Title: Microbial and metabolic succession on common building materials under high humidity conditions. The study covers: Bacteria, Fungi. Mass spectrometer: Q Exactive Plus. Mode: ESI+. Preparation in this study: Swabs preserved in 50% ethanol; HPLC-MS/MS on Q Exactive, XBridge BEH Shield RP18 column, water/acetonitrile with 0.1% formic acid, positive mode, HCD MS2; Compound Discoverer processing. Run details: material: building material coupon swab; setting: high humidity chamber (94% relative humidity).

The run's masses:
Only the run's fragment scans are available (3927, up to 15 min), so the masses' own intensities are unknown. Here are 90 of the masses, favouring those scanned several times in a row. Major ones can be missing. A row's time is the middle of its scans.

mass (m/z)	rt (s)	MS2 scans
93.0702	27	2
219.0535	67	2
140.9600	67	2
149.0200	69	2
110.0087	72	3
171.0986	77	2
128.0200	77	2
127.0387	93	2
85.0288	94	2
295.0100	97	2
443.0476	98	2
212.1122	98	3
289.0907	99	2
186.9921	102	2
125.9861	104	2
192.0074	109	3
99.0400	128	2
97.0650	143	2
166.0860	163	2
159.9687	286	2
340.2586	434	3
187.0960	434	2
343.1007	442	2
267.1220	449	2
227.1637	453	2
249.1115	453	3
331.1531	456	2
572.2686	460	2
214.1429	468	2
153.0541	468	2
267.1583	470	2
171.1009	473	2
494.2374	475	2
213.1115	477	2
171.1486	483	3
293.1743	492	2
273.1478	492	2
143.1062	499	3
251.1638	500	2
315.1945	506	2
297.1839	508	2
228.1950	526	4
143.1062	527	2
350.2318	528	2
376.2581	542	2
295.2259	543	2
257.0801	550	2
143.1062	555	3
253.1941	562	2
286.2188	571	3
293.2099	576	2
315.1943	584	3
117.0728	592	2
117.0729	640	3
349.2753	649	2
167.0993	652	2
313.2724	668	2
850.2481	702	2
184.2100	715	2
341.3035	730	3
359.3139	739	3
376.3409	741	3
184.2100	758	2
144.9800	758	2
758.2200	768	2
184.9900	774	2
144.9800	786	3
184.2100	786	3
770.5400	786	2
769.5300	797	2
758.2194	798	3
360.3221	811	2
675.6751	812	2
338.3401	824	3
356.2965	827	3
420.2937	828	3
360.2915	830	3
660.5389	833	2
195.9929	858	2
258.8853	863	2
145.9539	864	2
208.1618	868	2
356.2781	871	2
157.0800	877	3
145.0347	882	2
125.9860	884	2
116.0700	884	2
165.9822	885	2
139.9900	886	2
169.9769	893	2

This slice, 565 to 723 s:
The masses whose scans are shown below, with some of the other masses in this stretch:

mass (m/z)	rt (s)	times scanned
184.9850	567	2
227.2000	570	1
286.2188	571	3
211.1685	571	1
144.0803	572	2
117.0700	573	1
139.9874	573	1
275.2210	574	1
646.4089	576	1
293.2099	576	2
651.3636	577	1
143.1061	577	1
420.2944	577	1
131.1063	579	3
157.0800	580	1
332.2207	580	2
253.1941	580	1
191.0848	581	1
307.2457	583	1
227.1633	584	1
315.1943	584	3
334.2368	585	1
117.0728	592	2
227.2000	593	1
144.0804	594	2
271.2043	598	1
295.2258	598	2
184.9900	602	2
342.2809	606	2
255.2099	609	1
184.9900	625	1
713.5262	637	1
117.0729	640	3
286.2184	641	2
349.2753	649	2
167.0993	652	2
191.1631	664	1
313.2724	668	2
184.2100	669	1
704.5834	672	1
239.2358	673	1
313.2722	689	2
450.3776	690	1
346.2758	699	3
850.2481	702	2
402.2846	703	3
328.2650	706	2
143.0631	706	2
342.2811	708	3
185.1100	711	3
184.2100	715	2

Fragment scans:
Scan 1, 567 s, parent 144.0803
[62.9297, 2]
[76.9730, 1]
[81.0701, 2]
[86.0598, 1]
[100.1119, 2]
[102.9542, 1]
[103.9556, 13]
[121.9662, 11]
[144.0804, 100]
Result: Best ion formula, uncertain: C10H10N+.

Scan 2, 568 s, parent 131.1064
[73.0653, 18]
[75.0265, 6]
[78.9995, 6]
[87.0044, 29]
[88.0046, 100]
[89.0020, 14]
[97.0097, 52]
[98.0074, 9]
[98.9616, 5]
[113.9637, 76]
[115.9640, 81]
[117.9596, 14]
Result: C7H15O2+; most likely C7H14O2 as [M+H]+. No structure assigned. Some main peaks are unassigned, so the spectrum may be mixed.

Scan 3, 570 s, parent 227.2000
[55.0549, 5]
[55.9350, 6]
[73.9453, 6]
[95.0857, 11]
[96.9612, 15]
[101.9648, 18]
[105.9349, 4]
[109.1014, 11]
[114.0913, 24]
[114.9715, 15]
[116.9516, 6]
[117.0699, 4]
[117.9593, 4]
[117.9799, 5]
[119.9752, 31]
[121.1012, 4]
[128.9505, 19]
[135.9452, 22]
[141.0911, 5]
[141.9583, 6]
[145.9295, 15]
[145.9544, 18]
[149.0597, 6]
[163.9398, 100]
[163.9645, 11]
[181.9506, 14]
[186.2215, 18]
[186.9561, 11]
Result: Best ion formula, uncertain: C14H27O2+. Some main peaks are unassigned, so the spectrum may be mixed.

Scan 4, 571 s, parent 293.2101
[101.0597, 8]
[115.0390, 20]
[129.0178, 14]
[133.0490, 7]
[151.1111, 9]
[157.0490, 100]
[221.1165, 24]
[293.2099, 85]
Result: Ion formula C18H29O3+; adduct and structure open. A better scan would help confirm this.

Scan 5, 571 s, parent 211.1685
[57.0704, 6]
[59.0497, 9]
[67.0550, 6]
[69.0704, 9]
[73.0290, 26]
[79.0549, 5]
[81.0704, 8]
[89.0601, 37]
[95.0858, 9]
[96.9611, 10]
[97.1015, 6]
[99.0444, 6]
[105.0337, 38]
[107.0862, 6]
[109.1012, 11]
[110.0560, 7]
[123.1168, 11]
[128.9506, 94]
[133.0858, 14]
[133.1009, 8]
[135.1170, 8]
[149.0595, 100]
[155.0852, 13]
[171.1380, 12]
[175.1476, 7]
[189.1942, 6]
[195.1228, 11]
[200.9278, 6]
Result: C13H23O2+; most likely C13H22O2 as [M+H]+. No structure assigned. Some main peaks are unassigned, so the spectrum may be mixed.

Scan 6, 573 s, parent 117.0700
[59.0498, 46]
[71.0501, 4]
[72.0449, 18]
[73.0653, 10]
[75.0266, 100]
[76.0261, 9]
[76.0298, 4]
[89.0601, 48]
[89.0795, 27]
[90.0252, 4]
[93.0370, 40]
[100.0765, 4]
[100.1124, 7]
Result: Best ion formula, uncertain: C9H9+. Another ion of the same compound would help confirm this. Some main peaks are unassigned, so the spectrum may be mixed.

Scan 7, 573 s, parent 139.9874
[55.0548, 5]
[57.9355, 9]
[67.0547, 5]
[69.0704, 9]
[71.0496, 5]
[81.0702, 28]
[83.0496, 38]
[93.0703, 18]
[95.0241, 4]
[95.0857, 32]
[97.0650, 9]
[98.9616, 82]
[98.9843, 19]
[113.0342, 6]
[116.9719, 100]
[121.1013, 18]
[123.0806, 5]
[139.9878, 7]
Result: No confident match or formula.

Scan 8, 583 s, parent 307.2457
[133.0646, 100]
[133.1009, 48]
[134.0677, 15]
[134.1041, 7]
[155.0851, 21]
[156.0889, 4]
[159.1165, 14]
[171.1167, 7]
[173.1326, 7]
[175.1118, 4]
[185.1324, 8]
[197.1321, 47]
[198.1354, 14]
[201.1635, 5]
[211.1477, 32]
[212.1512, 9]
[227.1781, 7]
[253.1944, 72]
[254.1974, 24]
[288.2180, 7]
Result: C19H32NO2+; most likely C19H28O2 as [M+NH4]+. No structure assigned. The selected precursor is its M+1 isotope peak. Confidence 0.72.

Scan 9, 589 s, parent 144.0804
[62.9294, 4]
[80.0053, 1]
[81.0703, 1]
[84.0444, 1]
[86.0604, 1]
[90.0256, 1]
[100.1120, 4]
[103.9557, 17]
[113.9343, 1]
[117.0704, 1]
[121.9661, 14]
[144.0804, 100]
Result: Best ion formula, uncertain: C10H10N+.

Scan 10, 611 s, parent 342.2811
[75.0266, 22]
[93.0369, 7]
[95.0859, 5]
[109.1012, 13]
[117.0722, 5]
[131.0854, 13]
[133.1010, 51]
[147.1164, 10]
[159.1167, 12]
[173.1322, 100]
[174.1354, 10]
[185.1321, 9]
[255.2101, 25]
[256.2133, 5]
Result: Fragments with one fitting formula: 133.1010 C10H13+, 131.0854 C10H11+, 109.1012 C8H13+. Tentative formulas, best first: C20H40NOS+, score 0.13.

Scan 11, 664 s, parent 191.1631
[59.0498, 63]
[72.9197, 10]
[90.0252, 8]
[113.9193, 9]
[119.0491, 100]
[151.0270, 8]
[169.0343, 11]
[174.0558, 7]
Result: Best ion formula, uncertain: C10H23O3+. This spectrum alone may not be enough to confirm it. Some main peaks are unassigned, so the spectrum may be mixed.

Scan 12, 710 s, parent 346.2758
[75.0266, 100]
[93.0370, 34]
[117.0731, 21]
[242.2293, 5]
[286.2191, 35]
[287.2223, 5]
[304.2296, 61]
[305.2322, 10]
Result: Neutral losses: C3H6 to 304.2296. Tentative formulas, best first: C19H40NO2S+, score 0.77. Top candidate: [M+H]+ of C19H39NO2S. Under C19H40NO2S+: fragments: 304.2296 C16H34NO2S+, 286.2191 C16H32NOS+, 117.0731 C6H13S+, 93.0370 C3H9OS+, 75.0266 C3H7S+.

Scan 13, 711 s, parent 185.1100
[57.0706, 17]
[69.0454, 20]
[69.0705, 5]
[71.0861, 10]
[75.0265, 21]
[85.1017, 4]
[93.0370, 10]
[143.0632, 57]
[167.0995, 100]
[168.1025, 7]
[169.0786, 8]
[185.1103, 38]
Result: Neutral losses: H2O to 167.0995, C3H6 to 143.0632. Fragments with one fitting formula: 71.0861 C5H11+, 69.0454 C3H5N2+, 57.0706 C4H9+.

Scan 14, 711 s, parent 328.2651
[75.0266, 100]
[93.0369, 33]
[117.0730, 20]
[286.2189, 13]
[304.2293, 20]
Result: Neutral losses: C3H6 to 286.2189. Tentative formulas, best first: C19H38NOS+, score 0.36.

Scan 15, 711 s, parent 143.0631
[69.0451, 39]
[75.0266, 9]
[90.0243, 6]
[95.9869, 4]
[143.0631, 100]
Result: Best ion formula, uncertain: C6H11N2S+. Confidence 0.54.
Fragment ions:
m/z 143.0631 C6H11N2S+ precursor
m/z 75.0266 C3H7S+ (loss of C3H4N2)
m/z 69.0451 C3H5N2+ (loss of C3H6S)
Structure candidates for C6H10N2S [M+H]+, most likely first:
3-imidazol-1-ylpropane-1-thiol, SCCCn1ccnc1 0.39
not listed 0.61

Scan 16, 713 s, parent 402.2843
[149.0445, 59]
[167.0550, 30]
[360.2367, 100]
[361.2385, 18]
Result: Reads as siloxane background ion. Confidence 0.95.

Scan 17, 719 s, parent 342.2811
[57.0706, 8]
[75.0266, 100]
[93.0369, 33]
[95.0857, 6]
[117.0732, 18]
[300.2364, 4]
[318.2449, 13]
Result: Fragments with one fitting formula: 95.0857 C7H11+, 57.0706 C4H9+. Tentative formulas, best first: C20H40NOS+, score 0.46.

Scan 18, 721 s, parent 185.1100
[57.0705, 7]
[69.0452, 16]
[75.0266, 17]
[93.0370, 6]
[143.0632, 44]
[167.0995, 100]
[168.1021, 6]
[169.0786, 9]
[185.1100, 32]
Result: Neutral losses: H2O to 167.0995, C3H6 to 143.0632. Fragments with one fitting formula: 69.0452 C3H5N2+, 57.0705 C4H9+.

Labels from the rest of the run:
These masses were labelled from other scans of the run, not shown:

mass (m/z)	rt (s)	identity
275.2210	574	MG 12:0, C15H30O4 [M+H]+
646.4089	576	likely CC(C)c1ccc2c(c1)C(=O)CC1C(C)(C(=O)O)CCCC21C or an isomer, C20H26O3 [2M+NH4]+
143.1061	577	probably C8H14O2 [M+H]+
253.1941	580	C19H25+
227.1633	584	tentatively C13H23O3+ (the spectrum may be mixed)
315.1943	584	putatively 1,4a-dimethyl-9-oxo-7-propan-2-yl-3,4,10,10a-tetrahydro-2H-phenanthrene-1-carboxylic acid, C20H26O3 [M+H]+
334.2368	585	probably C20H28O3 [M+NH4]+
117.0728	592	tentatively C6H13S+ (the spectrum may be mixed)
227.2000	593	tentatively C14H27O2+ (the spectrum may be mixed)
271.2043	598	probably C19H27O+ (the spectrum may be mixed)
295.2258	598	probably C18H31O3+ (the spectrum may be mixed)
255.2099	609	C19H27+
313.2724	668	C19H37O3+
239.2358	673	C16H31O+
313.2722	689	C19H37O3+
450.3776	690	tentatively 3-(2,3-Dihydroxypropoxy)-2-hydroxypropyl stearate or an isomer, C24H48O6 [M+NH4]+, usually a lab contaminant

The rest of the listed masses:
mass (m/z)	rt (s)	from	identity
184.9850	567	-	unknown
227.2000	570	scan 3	tentatively C14H27O2+ (the spectrum may be mixed)
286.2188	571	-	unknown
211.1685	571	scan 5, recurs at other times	probably C13H22O2 [M+H]+ (the spectrum may be mixed) (perhaps background, or a peak's tail)
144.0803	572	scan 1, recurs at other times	tentatively C10H10N+ (perhaps background, or a peak's tail)
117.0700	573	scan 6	tentatively C9H9+ (the spectrum may be mixed)
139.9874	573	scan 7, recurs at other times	unknown (perhaps background, or a peak's tail)
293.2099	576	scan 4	probably C18H29O3+
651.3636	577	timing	probably [2M+Na]+ of the molecule that gives 646.4089 (likely CC(C)c1ccc2c(c1)C(=O)CC1C(C)(C(=O)O)CCCC21C or an isomer)
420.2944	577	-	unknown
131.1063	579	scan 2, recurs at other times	probably C7H14O2 [M+H]+ (the spectrum may be mixed) (perhaps background, or a peak's tail)
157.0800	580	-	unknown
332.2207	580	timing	probably [M+NH4]+ of the molecule that gives 315.1943 (C20H26O3)
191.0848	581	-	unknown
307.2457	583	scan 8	perhaps an isotope peak of C19H32NO2+
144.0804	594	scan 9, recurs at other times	tentatively C10H10N+ (perhaps background, or a peak's tail)
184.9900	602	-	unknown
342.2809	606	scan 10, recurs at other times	unknown (perhaps background, or a peak's tail)
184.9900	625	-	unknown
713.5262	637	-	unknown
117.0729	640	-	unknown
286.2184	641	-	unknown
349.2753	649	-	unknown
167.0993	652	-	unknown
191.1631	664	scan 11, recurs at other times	tentatively C10H23O3+ (the spectrum may be mixed) (perhaps background, or a peak's tail)
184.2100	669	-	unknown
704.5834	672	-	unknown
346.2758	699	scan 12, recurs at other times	unknown (perhaps background, or a peak's tail)
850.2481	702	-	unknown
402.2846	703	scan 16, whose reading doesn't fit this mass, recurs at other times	unknown (perhaps background, or a peak's tail)
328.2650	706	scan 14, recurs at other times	unknown (perhaps background, or a peak's tail)
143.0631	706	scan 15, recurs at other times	tentatively C6H11N2S+ (perhaps background, or a peak's tail)
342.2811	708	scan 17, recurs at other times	unknown (perhaps background, or a peak's tail)
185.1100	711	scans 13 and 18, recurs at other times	unknown (perhaps background, or a peak's tail)
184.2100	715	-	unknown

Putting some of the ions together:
- At 576 s, 2 masses probably come from one molecule, likely CC(C)c1ccc2c(c1)C(=O)CC1C(C)(C(=O)O)CCCC21C or an isomer (C20H26O3): 646.4089 [2M+NH4]+ and 651.3636 [2M+Na]+.
- At 584 s, 2 masses probably come from one molecule, putatively 1,4a-dimethyl-9-oxo-7-propan-2-yl-3,4,10,10a-tetrahydro-2H-phenanthrene-1-carboxylic acid (C20H26O3): 315.1943 [M+H]+ and 332.2207 [M+NH4]+.